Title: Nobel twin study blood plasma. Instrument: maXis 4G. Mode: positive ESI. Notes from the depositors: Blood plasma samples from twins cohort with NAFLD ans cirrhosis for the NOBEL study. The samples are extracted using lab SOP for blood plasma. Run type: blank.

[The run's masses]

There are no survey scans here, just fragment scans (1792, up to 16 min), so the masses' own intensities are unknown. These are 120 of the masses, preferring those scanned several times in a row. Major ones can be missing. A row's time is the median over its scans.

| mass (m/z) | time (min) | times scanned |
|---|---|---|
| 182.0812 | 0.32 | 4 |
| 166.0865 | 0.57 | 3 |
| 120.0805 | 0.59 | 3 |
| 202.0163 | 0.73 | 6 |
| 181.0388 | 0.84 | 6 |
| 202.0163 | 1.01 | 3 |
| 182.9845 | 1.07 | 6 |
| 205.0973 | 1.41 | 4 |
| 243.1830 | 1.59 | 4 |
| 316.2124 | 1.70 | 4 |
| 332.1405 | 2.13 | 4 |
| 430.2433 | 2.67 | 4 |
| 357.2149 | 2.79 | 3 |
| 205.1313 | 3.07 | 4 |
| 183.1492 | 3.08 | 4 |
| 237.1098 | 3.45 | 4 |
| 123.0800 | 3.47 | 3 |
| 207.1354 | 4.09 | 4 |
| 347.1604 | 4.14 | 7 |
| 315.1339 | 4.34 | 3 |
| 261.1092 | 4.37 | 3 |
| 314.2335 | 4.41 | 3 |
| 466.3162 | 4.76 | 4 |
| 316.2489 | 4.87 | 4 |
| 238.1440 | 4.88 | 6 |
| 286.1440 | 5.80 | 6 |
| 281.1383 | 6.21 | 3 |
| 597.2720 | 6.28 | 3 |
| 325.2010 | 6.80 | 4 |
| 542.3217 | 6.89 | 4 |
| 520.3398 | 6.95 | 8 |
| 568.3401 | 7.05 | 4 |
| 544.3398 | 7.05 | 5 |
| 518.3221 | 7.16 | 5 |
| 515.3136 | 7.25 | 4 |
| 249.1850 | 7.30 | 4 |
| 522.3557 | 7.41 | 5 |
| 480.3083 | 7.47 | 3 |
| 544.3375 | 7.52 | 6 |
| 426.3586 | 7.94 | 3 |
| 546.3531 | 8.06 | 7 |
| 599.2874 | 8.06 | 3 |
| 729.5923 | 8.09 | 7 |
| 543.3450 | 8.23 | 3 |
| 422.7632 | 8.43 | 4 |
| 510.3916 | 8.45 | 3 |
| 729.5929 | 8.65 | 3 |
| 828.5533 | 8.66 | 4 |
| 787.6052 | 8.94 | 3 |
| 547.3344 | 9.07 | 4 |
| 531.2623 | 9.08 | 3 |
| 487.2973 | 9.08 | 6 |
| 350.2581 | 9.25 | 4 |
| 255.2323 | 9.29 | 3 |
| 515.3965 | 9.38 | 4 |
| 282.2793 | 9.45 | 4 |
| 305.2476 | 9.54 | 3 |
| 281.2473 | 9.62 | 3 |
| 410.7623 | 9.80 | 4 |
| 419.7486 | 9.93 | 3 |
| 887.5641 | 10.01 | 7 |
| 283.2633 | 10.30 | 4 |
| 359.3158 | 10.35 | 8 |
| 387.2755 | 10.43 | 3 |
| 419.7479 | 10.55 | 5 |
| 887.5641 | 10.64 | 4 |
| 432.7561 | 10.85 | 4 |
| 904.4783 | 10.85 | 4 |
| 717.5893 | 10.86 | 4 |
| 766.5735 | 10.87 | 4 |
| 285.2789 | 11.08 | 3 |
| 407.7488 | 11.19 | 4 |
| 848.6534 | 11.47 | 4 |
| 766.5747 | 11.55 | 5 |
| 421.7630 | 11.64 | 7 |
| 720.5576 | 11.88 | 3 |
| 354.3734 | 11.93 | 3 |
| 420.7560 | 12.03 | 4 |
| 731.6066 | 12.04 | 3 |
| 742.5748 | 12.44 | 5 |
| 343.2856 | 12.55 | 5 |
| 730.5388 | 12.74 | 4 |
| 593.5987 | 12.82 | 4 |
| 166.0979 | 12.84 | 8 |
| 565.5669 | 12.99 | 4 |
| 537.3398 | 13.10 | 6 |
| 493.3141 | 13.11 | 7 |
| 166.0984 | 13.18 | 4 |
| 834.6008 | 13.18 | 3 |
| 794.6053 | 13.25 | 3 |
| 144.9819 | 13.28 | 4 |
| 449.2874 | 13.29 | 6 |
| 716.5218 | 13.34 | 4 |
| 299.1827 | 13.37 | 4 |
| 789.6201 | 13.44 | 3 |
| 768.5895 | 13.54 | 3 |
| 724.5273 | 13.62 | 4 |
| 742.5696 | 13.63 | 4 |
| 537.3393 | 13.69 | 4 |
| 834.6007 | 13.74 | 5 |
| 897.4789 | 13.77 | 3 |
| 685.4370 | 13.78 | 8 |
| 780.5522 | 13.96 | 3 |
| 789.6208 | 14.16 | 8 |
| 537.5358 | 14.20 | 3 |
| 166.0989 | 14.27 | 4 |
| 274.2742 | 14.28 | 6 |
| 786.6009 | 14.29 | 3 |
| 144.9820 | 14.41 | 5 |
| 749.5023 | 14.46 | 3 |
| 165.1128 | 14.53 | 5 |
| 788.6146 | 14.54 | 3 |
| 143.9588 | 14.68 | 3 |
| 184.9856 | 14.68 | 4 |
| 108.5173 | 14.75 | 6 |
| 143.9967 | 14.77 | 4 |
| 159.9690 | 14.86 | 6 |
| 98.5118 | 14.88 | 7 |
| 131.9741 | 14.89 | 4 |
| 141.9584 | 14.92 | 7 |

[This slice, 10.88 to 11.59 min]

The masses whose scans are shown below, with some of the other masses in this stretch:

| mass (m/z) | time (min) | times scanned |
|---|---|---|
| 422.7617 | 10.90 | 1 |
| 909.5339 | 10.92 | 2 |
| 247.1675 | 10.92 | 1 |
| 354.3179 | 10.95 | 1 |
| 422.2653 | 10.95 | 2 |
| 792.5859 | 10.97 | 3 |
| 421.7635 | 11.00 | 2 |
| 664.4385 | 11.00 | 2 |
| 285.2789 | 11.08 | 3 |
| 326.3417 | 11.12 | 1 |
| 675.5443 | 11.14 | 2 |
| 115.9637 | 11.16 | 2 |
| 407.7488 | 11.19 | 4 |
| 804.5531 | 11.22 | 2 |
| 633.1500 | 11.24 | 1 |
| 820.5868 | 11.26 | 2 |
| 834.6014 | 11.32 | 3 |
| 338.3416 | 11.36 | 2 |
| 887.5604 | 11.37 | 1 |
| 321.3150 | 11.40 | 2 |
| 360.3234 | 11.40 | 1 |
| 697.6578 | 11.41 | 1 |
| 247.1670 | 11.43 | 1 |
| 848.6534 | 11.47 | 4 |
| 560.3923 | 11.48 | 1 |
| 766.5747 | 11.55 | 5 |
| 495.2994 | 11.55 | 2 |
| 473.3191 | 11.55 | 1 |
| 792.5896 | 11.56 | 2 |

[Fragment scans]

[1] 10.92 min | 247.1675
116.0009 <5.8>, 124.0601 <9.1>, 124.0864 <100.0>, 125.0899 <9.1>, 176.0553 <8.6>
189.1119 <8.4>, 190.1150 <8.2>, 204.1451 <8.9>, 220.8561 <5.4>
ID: Ion formula probably C12H19N6+. A better scan would help confirm this.
Peak formulas, by exact mass:
m/z 124.0864 C6H10N3+

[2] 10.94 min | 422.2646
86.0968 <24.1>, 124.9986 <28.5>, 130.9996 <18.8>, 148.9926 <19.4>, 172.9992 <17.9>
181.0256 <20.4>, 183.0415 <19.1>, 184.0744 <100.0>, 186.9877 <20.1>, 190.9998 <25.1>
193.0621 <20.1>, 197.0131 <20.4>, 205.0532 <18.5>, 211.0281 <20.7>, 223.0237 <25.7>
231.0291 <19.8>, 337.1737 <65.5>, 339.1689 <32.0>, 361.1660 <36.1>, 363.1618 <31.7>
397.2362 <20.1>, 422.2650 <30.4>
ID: Ion formula probably C20H41NO6P+. A better scan would help confirm this.

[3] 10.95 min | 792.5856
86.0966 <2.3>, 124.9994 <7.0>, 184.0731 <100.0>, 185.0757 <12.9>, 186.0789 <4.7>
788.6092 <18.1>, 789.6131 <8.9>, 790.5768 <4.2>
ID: [M+H]+ of PC O-38:6, C46H82NO7P (rule-based lipid annotation). Only the total of carbons and double bonds is known.
Peak formulas, by exact mass:
m/z 124.9994 C2H6O4P+
m/z 184.0731 C5H15NO4P+

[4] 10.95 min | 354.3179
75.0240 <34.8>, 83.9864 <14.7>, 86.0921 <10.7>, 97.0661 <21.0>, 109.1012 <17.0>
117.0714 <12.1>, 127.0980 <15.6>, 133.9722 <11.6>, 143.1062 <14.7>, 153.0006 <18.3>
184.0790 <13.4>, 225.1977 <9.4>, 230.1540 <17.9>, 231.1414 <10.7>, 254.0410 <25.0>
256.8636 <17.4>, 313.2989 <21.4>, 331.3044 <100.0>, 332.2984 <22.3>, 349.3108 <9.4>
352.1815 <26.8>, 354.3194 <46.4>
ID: By mass alone: 143.1062 C8H15O2+, 109.1012 C8H13+. No formula scored well. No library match.

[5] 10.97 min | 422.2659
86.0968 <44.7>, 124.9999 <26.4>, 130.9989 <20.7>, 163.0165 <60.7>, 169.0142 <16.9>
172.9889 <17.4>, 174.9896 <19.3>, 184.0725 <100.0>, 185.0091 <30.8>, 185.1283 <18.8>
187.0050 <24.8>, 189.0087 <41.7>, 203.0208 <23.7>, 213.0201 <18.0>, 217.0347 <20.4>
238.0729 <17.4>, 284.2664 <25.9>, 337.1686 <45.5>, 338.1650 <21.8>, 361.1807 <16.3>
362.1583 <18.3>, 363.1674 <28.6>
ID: Ion formula probably C20H41NO6P+.

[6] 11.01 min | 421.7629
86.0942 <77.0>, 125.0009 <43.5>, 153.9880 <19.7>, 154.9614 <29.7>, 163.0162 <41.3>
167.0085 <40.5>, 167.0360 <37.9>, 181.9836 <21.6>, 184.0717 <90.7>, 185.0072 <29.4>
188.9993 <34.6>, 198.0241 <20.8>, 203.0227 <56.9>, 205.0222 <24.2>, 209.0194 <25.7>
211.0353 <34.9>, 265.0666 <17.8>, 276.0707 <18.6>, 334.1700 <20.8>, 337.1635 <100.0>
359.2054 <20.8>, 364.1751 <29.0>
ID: No formula scored well. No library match.

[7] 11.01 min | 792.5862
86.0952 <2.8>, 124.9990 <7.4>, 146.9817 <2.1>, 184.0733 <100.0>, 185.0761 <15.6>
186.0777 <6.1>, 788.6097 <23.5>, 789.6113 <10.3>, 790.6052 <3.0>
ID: C46H83NO7P+; most likely C46H82NO7P as [M+H]+. No structure assigned. Class: Glycerophospholipids.
Peak formulas, by exact mass:
m/z 124.9990 C2H6O4P+
m/z 184.0733 C5H15NO4P+

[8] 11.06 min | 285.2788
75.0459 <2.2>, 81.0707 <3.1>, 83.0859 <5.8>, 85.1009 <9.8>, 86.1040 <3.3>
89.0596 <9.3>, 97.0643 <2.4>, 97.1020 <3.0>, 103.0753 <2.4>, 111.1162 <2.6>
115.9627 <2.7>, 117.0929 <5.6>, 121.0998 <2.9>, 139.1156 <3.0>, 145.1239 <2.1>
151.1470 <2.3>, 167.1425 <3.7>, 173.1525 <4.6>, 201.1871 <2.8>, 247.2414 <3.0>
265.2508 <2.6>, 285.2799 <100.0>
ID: Candidate ion formulas, none certain: C18H37O2+ 0.52. The first would be C18H36O2 as [M+H]+. If C18H37O2+: fragments: 173.1525 C10H21O2+, 151.1470 C11H19+, 111.1162 C8H15+, 103.0753 C5H11O2+, 97.0643 C6H9O+, 85.1009 C6H13+, 83.0859 C6H11+. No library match.

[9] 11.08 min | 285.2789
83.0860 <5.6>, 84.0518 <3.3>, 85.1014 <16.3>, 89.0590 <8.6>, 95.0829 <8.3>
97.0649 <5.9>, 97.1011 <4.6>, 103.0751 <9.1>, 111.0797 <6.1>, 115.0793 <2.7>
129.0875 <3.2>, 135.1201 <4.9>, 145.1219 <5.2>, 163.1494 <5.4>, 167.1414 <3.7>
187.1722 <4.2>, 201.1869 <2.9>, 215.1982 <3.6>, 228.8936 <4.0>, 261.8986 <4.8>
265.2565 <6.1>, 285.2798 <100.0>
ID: Candidate ion formulas, none certain: C18H37O2+ 0.50. The first would be C18H36O2 as [M+H]+. If C18H37O2+: assigned ions: 145.1219 C8H17O2+, 111.0797 C7H11O+, 103.0751 C5H11O2+, 97.1011 C7H13+, 97.0649 C6H9O+, 85.1014 C6H13+, 83.0860 C6H11+. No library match.

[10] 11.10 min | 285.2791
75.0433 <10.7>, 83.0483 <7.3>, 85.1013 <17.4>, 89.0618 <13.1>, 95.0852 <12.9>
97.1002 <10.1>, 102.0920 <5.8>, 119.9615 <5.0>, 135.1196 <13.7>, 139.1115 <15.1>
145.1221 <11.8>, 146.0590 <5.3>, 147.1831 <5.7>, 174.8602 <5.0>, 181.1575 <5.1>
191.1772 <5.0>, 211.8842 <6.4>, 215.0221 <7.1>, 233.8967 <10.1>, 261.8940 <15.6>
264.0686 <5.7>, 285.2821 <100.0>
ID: By mass alone: 145.1221 C8H17O2+, 97.1002 C7H13+, 85.1013 C6H13+, 75.0433 C3H7O2+. No formula scored well. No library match.

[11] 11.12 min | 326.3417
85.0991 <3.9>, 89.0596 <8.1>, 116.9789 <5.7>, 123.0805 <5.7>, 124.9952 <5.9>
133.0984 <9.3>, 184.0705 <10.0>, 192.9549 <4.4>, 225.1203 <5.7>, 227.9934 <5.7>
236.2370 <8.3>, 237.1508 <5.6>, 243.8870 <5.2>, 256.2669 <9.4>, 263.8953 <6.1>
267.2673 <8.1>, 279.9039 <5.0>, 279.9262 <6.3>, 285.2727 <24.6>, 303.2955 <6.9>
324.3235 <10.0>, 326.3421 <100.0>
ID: Losses from the precursor: C3H9N to 267.2673. By mass alone: 123.0805 C8H11O+, 89.0596 C4H9O2+. No formula scored well. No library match.

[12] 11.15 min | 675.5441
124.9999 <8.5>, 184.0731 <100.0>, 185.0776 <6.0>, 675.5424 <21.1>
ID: Level 3: SM 32:1;O2 | C37H75N2O6P | [M+H]+. Sum composition; the individual chains are not resolved.
Peak formulas, by exact mass:
m/z 124.9999 C2H6O4P+
m/z 184.0731 C5H15NO4P+
m/z 675.5424 precursor

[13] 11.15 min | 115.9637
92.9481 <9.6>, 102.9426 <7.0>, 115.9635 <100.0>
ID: Reads as inorganic or metal-containing ion. A better scan would help confirm this.

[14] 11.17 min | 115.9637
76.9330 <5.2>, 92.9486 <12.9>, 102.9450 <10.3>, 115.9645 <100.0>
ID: Reads as inorganic or metal-containing ion. A better scan would help confirm this.

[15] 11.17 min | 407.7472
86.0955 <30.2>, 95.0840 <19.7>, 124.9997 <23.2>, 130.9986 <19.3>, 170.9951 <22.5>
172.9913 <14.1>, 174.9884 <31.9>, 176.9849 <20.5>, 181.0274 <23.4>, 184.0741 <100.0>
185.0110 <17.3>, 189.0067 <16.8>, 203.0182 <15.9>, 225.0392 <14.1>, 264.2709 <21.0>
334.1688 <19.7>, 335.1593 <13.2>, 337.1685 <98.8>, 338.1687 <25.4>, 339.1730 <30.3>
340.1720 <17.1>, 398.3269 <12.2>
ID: By mass alone: 86.0955 C5H12N+. No formula scored well. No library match.

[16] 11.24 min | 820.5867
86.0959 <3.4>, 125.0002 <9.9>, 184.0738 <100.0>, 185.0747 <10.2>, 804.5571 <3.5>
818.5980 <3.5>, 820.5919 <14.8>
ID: Ion formula C47H83NO8P+; adduct and structure open. A better scan would help confirm this.

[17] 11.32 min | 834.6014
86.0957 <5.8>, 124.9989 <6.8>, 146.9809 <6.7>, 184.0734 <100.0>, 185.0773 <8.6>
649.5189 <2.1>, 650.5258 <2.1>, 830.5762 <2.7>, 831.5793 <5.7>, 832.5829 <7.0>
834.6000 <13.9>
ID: Lipid PC 40:6 (C48H84NO8P, [M+H]+); chains and positions are not fixed.
Peak formulas, by exact mass:
m/z 86.0957 C5H12N+
m/z 124.9989 C2H6O4P+
m/z 184.0734 C5H15NO4P+
m/z 834.6000 precursor

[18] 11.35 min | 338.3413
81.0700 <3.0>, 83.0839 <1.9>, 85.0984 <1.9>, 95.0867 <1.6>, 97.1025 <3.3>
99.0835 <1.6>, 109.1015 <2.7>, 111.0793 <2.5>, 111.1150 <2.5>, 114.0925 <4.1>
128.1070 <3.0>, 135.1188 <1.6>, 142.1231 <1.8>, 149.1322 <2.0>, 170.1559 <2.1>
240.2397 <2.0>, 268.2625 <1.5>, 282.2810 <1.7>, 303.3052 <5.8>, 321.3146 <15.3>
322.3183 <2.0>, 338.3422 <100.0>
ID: Tentatively the lipid FA 22:1 amide (C22H43NO, [M+H]+). A better scan would help confirm this.
Peak formulas, by exact mass:
m/z 81.0700 C6H9+
m/z 109.1015 C8H13+
m/z 111.0793 C7H11O+
m/z 128.1070 C7H14NO+
m/z 142.1231 C8H16NO+
m/z 149.1322 C11H17+
m/z 268.2625 C17H34NO+ loss of C5H10
m/z 303.3052 C22H39+ loss of H2O + NH3
m/z 321.3146 C22H41O+ loss of NH3
m/z 338.3422 precursor

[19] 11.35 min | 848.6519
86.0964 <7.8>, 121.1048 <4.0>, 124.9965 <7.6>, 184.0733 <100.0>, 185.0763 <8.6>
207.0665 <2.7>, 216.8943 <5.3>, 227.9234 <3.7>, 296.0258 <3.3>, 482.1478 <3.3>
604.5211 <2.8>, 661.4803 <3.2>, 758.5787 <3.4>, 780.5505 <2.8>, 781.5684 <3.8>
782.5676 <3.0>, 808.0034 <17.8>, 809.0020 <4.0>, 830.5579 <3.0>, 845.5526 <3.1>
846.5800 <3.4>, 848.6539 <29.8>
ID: Lipid: PC O-42:6 (C50H90NO7P, [M+H]+). Sum composition; the individual chains are not resolved.
Peak formulas, by exact mass:
m/z 86.0964 C5H12N+
m/z 184.0733 C5H15NO4P+
m/z 848.6539 precursor

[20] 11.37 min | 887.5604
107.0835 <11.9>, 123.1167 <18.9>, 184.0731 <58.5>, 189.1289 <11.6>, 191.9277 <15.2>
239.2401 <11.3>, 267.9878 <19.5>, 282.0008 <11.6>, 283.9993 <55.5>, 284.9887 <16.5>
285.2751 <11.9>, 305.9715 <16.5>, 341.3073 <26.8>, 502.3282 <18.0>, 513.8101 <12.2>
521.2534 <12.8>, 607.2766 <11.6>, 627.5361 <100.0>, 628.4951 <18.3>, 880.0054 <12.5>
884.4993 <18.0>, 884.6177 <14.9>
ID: By mass alone: 123.1167 C9H15+. No formula scored well. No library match.

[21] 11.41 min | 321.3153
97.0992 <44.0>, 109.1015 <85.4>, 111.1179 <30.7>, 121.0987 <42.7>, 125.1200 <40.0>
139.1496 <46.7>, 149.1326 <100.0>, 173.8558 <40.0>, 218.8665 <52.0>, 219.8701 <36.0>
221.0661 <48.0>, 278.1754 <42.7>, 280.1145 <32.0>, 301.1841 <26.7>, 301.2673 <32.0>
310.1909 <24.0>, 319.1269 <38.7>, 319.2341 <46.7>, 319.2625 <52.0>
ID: Elutes with scan 18, and together they fit one molecule, C22H43NO, as [M+H]+ there and [M+H-NH3]+ here. From this scan alone: By mass alone: 149.1326 C11H17+, 109.1015 C8H13+. No formula scored well. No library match.

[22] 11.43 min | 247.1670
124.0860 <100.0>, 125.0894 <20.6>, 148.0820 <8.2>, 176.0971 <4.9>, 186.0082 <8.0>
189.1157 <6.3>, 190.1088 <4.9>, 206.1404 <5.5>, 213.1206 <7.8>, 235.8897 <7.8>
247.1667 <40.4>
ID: Ion formula probably C12H19N6+. A better scan would help confirm this.
Peak formulas, by exact mass:
m/z 124.0860 C6H10N3+
m/z 190.1088 C9H12N5+ loss of C3H7N
m/z 247.1667 precursor

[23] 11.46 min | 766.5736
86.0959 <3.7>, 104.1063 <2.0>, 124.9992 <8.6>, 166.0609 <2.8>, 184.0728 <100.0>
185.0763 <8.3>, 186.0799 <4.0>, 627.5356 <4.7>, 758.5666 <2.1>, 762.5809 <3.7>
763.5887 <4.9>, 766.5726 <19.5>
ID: ether phosphatidylcholine; PC O-36:5; C44H80NO7P; [M+H]+. Only the total of carbons and double bonds is known.
Peak formulas, by exact mass:
m/z 124.9992 C2H6O4P+
m/z 184.0728 C5H15NO4P+
m/z 627.5356 C41H71O4+
m/z 766.5726 precursor

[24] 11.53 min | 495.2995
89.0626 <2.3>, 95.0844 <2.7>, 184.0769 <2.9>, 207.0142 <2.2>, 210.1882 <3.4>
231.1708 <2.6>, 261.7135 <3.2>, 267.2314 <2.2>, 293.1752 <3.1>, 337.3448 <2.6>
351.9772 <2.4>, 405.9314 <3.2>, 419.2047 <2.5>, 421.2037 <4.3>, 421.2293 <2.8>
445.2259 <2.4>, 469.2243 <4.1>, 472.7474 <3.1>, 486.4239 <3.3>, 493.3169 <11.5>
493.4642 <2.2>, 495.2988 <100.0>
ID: Ion formula C29H45NaO3P+; adduct and structure open. Another ion of the same compound would help confirm this.

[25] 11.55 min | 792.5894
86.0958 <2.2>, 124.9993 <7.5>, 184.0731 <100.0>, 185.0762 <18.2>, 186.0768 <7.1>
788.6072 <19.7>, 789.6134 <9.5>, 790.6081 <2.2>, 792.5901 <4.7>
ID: Level 3: PC O-38:6 | C46H82NO7P | [M+H]+.
Peak formulas, by exact mass:
m/z 124.9993 C2H6O4P+
m/z 184.0731 C5H15NO4P+
m/z 792.5901 precursor

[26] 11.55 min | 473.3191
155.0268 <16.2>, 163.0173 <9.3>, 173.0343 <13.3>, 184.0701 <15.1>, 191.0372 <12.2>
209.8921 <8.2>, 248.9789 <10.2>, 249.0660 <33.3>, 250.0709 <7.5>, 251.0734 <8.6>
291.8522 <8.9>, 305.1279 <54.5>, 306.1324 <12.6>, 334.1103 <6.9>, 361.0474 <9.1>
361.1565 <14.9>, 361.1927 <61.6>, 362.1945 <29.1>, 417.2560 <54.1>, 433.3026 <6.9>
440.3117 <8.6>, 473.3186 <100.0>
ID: Ion formula C29H46O3P+; adduct and structure open. A better scan would help confirm this.

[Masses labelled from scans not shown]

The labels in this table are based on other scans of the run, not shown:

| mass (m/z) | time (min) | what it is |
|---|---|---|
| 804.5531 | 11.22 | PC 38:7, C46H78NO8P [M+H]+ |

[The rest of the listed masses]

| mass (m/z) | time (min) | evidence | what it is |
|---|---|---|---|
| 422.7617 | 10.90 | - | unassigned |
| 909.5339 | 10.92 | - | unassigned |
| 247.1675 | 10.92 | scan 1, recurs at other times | tentatively C12H19N6+ (perhaps background, or a peak's tail) |
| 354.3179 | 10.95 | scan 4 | unassigned |
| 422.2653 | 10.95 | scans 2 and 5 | tentatively C20H41NO6P+ |
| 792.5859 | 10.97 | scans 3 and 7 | PC O-38:6, C46H82NO7P [M+H]+ |
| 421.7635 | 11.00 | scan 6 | unassigned |
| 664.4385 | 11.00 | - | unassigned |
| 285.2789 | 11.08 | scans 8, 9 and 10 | unassigned |
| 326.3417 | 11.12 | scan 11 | unassigned |
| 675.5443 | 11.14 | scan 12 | SM 32:1;O2, C37H75N2O6P [M+H]+ |
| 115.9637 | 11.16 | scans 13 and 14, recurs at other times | probably an inorganic or metal-containing ion (perhaps background, or a peak's tail) |
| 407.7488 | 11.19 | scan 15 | unassigned |
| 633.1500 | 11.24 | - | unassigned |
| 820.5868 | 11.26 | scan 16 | probably C47H83NO8P+ |
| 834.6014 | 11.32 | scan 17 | PC 40:6, C48H84NO8P [M+H]+ |
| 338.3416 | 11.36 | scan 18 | tentatively FA 22:1 amide, C22H43NO [M+H]+, usually a lab contaminant |
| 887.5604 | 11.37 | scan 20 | unassigned |
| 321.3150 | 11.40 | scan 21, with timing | probably [M+H-NH3]+ of the molecule that gives 338.3416 (tentatively FA 22:1 amide), usually a lab contaminant |
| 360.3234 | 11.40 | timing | probably [M+Na]+ of the molecule that gives 338.3416 (tentatively FA 22:1 amide), usually a lab contaminant |
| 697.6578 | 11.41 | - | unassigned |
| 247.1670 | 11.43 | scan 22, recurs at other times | tentatively C12H19N6+ (perhaps background, or a peak's tail) |
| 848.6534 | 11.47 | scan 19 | PC O-42:6, C50H90NO7P [M+H]+ |
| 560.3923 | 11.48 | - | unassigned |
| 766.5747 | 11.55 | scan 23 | PC O-36:5, C44H80NO7P [M+H]+ |
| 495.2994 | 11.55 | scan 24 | probably C29H45NaO3P+ |
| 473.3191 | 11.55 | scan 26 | probably C29H46O3P+ |
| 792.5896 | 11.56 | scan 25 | PC O-38:6, C46H82NO7P [M+H]+ |

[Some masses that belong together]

- At 11.36 min, 3 masses probably come from one molecule, tentatively FA 22:1 amide (C22H43NO), usually a lab contaminant: 338.3416 [M+H]+, 360.3234 [M+Na]+ and 321.3150 [M+H-NH3]+.